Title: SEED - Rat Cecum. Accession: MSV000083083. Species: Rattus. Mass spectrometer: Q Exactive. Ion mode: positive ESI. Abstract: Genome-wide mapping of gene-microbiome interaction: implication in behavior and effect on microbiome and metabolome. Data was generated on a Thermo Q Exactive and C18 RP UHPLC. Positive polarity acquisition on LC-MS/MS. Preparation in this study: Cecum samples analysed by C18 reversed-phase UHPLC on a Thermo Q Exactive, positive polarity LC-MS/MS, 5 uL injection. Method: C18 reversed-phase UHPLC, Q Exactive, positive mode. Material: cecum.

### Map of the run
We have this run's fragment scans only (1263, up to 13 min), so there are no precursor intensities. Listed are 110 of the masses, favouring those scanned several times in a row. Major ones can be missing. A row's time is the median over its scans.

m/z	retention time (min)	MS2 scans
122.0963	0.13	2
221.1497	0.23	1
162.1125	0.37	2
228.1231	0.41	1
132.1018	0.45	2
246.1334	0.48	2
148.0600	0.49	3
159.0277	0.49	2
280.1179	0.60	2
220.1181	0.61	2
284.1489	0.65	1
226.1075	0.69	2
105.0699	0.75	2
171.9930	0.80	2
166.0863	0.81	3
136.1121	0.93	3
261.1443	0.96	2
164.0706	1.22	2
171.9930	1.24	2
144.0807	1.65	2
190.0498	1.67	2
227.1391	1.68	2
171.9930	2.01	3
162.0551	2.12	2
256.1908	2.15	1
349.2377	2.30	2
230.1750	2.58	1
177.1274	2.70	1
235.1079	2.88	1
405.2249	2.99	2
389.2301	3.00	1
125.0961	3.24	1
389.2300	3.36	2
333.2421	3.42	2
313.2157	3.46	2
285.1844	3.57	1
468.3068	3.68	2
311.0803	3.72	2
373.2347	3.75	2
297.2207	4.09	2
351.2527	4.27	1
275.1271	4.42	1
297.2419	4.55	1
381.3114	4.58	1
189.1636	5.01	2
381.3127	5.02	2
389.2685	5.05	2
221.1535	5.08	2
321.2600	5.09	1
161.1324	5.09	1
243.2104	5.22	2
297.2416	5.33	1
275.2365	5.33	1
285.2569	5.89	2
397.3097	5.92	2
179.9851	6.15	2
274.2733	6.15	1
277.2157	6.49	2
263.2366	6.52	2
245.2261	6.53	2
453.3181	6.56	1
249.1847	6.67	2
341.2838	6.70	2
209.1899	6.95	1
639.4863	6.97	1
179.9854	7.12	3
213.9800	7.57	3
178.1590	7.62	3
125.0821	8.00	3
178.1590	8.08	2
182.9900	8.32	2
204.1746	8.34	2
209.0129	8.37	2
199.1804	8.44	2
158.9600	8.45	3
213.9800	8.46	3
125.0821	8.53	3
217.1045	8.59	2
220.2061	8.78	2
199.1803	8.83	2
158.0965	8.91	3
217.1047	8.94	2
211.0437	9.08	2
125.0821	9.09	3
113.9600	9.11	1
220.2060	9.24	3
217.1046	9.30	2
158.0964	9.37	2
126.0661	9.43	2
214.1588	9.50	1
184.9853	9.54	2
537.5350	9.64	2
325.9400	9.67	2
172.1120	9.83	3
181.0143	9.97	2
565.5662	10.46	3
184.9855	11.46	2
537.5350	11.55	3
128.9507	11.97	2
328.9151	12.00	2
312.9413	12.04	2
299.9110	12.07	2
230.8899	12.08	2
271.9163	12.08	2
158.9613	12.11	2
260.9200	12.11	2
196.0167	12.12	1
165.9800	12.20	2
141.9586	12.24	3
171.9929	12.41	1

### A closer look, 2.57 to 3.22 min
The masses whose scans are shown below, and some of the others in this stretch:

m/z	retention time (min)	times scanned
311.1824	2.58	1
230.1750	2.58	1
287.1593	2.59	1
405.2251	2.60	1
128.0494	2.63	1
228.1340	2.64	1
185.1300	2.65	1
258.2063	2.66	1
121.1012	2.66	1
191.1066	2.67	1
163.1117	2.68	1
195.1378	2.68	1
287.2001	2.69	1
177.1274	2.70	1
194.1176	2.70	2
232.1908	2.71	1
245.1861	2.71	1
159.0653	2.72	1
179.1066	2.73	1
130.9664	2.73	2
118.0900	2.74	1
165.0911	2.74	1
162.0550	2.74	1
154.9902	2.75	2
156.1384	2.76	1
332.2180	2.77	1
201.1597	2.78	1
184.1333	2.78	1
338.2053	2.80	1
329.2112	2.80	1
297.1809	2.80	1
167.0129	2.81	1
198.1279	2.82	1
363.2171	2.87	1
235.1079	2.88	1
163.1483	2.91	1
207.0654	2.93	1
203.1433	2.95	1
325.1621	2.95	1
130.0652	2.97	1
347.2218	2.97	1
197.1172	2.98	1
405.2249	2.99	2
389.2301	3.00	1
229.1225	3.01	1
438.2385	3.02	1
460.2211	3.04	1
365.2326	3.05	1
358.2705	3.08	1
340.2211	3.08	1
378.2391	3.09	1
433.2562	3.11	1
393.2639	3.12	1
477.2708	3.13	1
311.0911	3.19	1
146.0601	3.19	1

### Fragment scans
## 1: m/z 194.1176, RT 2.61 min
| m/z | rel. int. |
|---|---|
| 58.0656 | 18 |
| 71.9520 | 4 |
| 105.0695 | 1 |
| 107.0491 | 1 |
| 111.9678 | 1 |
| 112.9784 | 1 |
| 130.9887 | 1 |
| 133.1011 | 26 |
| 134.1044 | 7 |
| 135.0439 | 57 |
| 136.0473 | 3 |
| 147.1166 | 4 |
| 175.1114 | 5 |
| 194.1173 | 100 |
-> [M]+ of C11H16NO2; best candidate, uncertain: (4-carboxyphenyl)methyl-trimethylazanium, C[N+](C)(C)Cc1ccc(C(=O)O)cc1. (p = 0.53).
Ranked candidates for C11H16NO2 [M]+: (4-carboxyphenyl)methyl-trimethylazanium, C[N+](C)(C)Cc1ccc(C(=O)O)cc1, p=53% | (3-carboxyphenyl)methyl-trimethylazanium, C[N+](C)(C)Cc1cccc(C(=O)O)c1, p=6% | other, p=41%
Assigned peaks: 194.1173 precursor | 135.0439 C8H7O2+ loss of C3H9N | 133.1011 C10H13+ loss of CH3NO2 | 58.0656 C3H8N+

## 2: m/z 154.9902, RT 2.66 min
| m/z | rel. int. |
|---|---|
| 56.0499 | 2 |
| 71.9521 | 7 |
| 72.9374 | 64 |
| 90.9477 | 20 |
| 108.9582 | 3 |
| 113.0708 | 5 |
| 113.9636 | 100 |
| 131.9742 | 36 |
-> Reads as inorganic or metal-containing ion. (p = 0.80)

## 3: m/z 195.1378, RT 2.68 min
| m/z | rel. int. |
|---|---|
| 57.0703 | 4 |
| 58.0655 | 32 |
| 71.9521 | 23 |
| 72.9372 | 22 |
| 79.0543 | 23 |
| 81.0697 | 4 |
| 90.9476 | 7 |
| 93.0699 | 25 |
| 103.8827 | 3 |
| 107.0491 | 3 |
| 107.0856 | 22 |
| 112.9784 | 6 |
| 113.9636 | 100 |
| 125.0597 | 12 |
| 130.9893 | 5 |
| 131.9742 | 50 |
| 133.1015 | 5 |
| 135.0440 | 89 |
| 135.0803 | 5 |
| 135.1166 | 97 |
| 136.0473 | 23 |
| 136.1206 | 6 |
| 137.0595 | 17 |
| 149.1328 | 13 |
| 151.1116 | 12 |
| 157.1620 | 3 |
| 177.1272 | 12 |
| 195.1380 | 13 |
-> Likely formula C12H18O2 ([M+H]+, ion C12H19O2+).

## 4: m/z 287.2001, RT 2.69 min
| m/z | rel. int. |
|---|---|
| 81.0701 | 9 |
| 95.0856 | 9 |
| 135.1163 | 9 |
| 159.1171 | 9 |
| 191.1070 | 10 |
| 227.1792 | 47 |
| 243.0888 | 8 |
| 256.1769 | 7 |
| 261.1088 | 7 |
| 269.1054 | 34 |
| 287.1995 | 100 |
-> Tentative composition C19H27O2+. (p = 0.86).
Ranked candidates for C19H26O2 [M+H]+: COC1CC2=C3CCC4(C)CCCC4C3CCC2=CC1=O, p=22% | other, p=78%
Assigned peaks: 287.1995 precursor | 227.1792 C17H23+ loss of C2H4O2 | 191.1070 C12H15O2+ loss of C7H12 | 159.1171 C12H15+ | 135.1163 C10H15+ | 95.0856 C7H11+ | 81.0701 C6H9+

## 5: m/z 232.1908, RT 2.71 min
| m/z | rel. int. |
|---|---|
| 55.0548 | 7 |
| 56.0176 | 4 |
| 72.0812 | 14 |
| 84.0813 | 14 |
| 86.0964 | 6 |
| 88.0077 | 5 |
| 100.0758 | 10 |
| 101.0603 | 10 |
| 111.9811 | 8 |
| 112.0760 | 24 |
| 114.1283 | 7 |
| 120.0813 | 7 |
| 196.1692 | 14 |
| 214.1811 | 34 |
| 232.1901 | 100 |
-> Likely formula C12H25NO3 ([M+H]+, ion C12H26NO3+). (p = 0.96).
Assigned peaks: 232.1901 precursor | 196.1692 C12H22NO+ loss of 2 H2O | 120.0813 C8H10N+ | 114.1283 C7H16N+ | 112.0760 C6H10NO+ | 101.0603 C5H9O2+ | 100.0758 C5H10NO+ | 86.0964 C5H12N+ | 84.0813 C5H10N+ | 72.0812 C4H10N+ | 55.0548 C4H7+

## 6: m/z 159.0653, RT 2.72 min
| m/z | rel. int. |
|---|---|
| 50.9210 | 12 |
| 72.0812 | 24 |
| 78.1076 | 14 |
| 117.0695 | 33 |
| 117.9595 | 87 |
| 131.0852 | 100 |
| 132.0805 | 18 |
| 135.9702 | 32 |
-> Tentative composition C7H11O4+. A better scan would help confirm this.

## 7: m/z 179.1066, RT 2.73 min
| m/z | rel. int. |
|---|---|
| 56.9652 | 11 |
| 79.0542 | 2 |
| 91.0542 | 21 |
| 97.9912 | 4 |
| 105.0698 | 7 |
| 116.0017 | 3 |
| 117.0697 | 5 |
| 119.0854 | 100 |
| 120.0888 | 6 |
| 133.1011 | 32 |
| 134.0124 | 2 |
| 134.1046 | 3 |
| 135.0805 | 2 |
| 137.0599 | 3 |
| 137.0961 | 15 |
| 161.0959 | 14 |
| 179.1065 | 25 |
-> Likely formula C11H14O2 ([M+H]+, ion C11H15O2+). (p = 0.78).
Assigned peaks: 179.1065 precursor | 161.0959 C11H13O+ loss of H2O | 137.0961 C9H13O+ loss of C2H2O | 133.1011 C10H13+ loss of CH2O2 | 119.0854 C9H11+ loss of C2H4O2 | 117.0697 C9H9+ loss of C2H6O2 | 105.0698 C8H9+ loss of C3H6O2 | 91.0542 C7H7+ loss of C4H8O2

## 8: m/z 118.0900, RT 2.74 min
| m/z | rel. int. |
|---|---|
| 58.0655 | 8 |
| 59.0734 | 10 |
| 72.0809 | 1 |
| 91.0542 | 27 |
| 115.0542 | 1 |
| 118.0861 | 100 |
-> No formula scored well. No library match.

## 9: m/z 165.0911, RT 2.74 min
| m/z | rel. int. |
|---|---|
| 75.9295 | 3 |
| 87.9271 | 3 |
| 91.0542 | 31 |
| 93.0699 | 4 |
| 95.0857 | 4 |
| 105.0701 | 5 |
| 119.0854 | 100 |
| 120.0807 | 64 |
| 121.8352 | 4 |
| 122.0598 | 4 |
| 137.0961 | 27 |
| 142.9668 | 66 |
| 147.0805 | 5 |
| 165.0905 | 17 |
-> Neutral losses: CO to 137.0961, CH2O2 to 119.0854. Low-mass fragments fit 137.0961 C9H13O+, 120.0807 C8H10N+, 119.0854 C9H11+, 91.0542 C7H7+. No formula scored well. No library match.

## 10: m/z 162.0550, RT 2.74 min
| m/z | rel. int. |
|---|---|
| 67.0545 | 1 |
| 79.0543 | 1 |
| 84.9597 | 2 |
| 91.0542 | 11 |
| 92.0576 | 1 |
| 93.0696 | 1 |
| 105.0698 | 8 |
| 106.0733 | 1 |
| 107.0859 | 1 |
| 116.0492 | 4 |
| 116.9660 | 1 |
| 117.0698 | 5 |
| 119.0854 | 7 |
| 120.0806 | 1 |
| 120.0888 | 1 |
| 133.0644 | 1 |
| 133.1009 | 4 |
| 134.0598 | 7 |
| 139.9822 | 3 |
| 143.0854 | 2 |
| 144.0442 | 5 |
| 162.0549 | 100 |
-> Likely formula C9H7NO2 ([M+H]+, ion C9H8NO2+).

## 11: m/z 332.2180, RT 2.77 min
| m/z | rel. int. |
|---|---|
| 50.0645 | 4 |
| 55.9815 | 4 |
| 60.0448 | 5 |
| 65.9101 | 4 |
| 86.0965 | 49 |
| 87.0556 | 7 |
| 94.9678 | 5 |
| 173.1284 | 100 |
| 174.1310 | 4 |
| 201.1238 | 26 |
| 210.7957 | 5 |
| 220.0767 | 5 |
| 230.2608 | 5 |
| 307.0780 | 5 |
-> Likely formula C15H29N3O5 ([M+H]+, ion C15H30N3O5+). (p = 0.97).
Ranked candidates for C15H29N3O5 [M+H]+: Ser-Ile-Ile, CCC(C)C(NC(=O)C(NC(=O)C(N)CO)C(C)CC)C(=O)O, p=16% | Ser-Ile-Leu, CCC(C)C(NC(=O)C(N)CO)C(=O)NC(CC(C)C)C(=O)O, p=10% | Ser-Leu-Leu, CC(C)CC(NC(=O)C(CC(C)C)NC(=O)C(N)CO)C(=O)O, p=4% | Ser-Leu-Ile, CCC(C)C(NC(=O)C(CC(C)C)NC(=O)C(N)CO)C(=O)O, p=4% | other, p=66%
Assigned peaks: 201.1238 C9H17N2O3+ | 173.1284 C8H17N2O2+ | 87.0556 C3H7N2O+ | 86.0965 C5H12N+ | 60.0448 C2H6NO+

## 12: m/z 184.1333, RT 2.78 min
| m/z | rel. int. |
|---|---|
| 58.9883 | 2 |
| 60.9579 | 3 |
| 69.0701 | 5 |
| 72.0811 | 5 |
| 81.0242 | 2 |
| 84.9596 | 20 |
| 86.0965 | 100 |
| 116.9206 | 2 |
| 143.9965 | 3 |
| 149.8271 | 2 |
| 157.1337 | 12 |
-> The ion is C10H18NO2+. A better scan would help confirm this. (p = 0.97).
Assigned peaks: 86.0965 C5H12N+ loss of C5H6O2 | 72.0811 C4H10N+ | 69.0701 C5H9+

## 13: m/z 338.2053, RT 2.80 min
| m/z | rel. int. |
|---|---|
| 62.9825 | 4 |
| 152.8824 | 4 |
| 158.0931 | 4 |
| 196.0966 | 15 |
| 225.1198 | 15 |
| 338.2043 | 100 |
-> The ion is C15H29N3NaO4+. A better scan would help confirm this.

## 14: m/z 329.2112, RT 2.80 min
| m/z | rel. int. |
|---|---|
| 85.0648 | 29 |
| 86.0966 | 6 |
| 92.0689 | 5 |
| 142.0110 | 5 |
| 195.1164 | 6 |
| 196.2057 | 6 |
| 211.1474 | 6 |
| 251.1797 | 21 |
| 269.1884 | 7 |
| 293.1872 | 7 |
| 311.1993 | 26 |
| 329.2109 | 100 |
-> Low-mass fragments fit 86.0966 C5H12N+, 85.0648 C5H9O+. No formula scored well. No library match.

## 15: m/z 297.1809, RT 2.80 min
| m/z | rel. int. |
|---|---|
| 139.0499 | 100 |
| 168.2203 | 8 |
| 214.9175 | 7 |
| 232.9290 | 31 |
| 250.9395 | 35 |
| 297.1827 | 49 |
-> Likely formula C15H24N2O4 ([M+H]+, ion C15H25N2O4+). A better scan would help confirm this. (p = 0.78).
Ranked candidates for C15H24N2O4 [M+H]+: CCOC(=O)c1cnn(C)c1COC1CCCC(OC)C1, p=10% | other, p=90%
Assigned peaks: 297.1827 precursor | 139.0499 C6H7N2O2+

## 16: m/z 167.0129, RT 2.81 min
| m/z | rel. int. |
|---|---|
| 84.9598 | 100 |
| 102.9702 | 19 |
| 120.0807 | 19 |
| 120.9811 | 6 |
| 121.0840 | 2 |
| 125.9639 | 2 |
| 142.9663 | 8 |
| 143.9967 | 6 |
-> Likely calcium adduct ion: CaC5H7N2O2+. (p = 0.86)

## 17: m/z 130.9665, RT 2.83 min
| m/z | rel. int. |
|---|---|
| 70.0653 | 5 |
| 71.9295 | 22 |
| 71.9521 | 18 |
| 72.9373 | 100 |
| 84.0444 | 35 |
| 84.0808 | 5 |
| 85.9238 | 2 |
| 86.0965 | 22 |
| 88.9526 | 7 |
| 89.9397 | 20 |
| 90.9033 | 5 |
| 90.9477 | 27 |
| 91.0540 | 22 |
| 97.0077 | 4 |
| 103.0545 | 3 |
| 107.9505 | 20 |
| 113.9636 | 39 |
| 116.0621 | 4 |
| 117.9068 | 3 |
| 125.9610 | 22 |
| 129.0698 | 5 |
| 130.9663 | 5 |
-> Reads as inorganic or metal-containing ion. (p = 0.80)

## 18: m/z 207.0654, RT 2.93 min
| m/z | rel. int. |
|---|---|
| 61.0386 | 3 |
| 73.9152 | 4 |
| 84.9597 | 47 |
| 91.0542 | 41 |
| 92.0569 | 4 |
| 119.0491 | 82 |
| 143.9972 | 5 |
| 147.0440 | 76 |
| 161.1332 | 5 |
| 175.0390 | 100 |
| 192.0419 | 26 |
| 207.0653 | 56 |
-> Level 2: Sinapic acid | C11H12O5 | [M+H-H2O]+ | COc1cc(C=CC(=O)O)cc(OC)c1O A positional isomer or stereoisomer could give the same spectrum.
Assigned peaks: 207.0653 precursor | 192.0419 C10H8O4+• | 175.0390 C10H7O3+ loss of CH4O | 147.0440 C9H7O2+ coumaroyl acylium | 119.0491 C8H7O+ loss of C3H4O3 | 91.0542 C7H7+ benzyl/tropylium

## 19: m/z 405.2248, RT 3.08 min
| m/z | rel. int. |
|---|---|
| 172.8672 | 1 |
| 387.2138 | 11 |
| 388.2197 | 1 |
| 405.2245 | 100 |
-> The ion is C21H34NaO6+. (p = 0.91).
Ranked candidates for C21H34O6 [M+Na]+: Bicycloalternarene B, CC(=CCCC(C)(O)C1CC2=C(CCC(O)C2=O)O1)CCC(O)C(C)(C)O, p=22% | Stemphyloxin I, CCC(CO)C1C(C)(O)C(=O)C2CC(C)(O)CC(C)C2C1(C)C(=O)C=CO, p=9% | Bicycloalternarene A, CC(C)=CCCC(C)(O)C(O)CCC(C)(O)C1CC2=C(CCC(O)C2=O)O1, p=8% | other, p=61%
Assigned peaks: 405.2245 precursor | 387.2138 C21H32NaO5+ loss of H2O

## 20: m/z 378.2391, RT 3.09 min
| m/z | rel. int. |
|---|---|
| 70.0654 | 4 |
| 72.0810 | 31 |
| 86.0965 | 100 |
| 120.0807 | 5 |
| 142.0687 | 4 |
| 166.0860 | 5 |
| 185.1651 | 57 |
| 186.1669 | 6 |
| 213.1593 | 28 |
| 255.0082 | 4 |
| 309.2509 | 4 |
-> Likely formula C20H31N3O4 ([M+H]+, ion C20H32N3O4+). (p = 0.99).
Ranked candidates for C20H31N3O4 [M+H]+: Ile-Val-Phe, CCC(C)C(N)C(=O)NC(C(=O)NC(Cc1ccccc1)C(=O)O)C(C)C, p=44% | Leu-Val-Phe, CC(C)CC(N)C(=O)NC(C(=O)NC(Cc1ccccc1)C(=O)O)C(C)C, p=4% | Val-Ile-Phe, CCC(C)C(NC(=O)C(N)C(C)C)C(=O)NC(Cc1ccccc1)C(=O)O, p=3% | other, p=49%
Assigned peaks: 213.1593 C11H21N2O2+ | 185.1651 C10H21N2O+ | 166.0860 C9H12NO2+ | 120.0807 C8H10N+ | 86.0965 C5H12N+ | 72.0810 C4H10N+

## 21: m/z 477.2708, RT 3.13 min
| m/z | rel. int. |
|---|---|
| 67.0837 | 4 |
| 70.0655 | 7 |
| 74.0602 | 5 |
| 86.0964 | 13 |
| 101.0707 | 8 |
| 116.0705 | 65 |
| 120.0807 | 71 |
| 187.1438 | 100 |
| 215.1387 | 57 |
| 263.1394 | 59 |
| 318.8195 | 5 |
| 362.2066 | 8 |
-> Likely formula C24H36N4O6 ([M+H]+, ion C24H37N4O6+). (p = 0.99).
Ranked candidates for C24H36N4O6 [M+H]+: CCC(C)C(NC(=O)C(N)C(C)O)C(=O)NC(Cc1ccccc1)C(=O)N1CCCC1C(=O)O (in silico), p=19% | CC(C)CC(NC(=O)C(N)C(C)O)C(=O)NC(Cc1ccccc1)C(=O)N1CCCC1C(=O)O (in silico), p=3% | other, p=78%
Assigned peaks: 362.2066 C19H28N3O4+ | 263.1394 C14H19N2O3+ | 215.1387 C10H19N2O3+ | 187.1438 C9H19N2O2+ | 120.0807 C8H10N+ | 116.0705 C5H10NO2+ | 101.0707 C4H9N2O+ | 86.0964 C5H12N+ | 74.0602 C3H8NO+ | 70.0655 C4H8N+

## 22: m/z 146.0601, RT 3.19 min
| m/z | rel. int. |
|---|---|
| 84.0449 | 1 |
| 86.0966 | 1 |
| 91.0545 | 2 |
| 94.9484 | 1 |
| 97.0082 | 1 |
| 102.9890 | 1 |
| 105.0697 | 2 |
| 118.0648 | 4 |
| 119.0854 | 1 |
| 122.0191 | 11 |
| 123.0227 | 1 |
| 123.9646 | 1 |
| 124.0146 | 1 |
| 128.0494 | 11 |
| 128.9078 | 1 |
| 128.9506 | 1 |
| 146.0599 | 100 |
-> The ion is C9H8NO+. (p = 0.98). Likely class: Quinolines and derivatives.
Assigned peaks: 146.0599 precursor | 128.0494 C9H6N+ loss of H2O | 118.0648 C8H8N+ loss of CO | 91.0545 C7H7+ loss of C2HNO

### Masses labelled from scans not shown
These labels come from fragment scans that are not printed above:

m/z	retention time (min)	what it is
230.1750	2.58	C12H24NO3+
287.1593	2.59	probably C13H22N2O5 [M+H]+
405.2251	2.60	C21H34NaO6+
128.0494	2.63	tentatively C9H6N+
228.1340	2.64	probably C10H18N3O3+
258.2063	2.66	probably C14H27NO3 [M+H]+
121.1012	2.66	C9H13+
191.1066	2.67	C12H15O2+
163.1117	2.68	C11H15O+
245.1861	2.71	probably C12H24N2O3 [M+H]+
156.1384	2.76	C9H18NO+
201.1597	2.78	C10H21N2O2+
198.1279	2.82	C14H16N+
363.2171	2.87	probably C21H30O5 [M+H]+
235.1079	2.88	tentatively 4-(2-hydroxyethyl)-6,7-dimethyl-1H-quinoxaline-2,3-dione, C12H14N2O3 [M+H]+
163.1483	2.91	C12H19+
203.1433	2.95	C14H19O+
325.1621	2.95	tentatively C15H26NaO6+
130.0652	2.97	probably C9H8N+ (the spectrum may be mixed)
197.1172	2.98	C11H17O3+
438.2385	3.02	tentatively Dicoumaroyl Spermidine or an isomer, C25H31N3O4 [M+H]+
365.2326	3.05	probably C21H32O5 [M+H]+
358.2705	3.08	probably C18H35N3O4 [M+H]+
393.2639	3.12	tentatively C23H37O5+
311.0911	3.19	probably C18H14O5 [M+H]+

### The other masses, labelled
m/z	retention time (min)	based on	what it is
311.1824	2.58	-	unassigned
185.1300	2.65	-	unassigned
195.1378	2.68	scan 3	probably C12H18O2 [M+H]+
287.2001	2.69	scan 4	tentatively C19H27O2+
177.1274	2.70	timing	probably [M+H-H2O]+ of the molecule that gives 195.1378 (C12H18O2)
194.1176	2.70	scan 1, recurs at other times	tentatively (4-carboxyphenyl)methyl-trimethylazanium, C11H16NO2 [M]+, usually a lab contaminant (perhaps background, or a peak's tail)
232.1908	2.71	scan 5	probably C12H25NO3 [M+H]+
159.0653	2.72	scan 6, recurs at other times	tentatively C7H11O4+ (perhaps background, or a peak's tail)
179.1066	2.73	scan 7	probably C11H14O2 [M+H]+
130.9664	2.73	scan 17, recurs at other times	probably an inorganic or metal-containing ion (perhaps background, or a peak's tail)
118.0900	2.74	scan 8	unassigned
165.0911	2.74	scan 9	unassigned
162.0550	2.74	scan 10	probably C9H7NO2 [M+H]+
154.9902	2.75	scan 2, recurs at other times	probably an inorganic or metal-containing ion (perhaps background, or a peak's tail)
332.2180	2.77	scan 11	probably C15H29N3O5 [M+H]+
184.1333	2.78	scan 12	probably C10H18NO2+
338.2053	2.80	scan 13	probably C15H29N3NaO4+
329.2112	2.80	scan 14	unassigned
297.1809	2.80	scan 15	probably C15H24N2O4 [M+H]+
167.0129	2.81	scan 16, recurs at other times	probably a calcium adduct ion (perhaps background, or a peak's tail)
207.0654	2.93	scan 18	putatively Sinapic acid, C11H12O5 [M+H-H2O]+
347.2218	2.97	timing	probably [M+H-H2O]+ of the molecule that gives 365.2326 (C21H32O5)
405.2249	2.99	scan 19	C21H34NaO6+
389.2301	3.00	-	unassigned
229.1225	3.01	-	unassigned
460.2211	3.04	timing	probably [M+Na]+ of the molecule that gives 438.2385 (tentatively Dicoumaroyl Spermidine or an isomer)
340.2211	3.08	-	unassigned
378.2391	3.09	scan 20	probably C20H31N3O4 [M+H]+
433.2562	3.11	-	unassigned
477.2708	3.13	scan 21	probably C24H36N4O6 [M+H]+
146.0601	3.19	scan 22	C9H8NO+

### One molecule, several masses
- At 2.68 min, 2 masses probably come from one molecule, C12H18O2: 195.1378 [M+H]+ and 177.1274 [M+H-H2O]+.
- At 3.02 min, 2 masses probably come from one molecule, tentatively Dicoumaroyl Spermidine or an isomer (C25H31N3O4): 438.2385 [M+H]+ and 460.2211 [M+Na]+.
- At 3.05 min, 2 masses probably come from one molecule, C21H32O5: 365.2326 [M+H]+ and 347.2218 [M+H-H2O]+.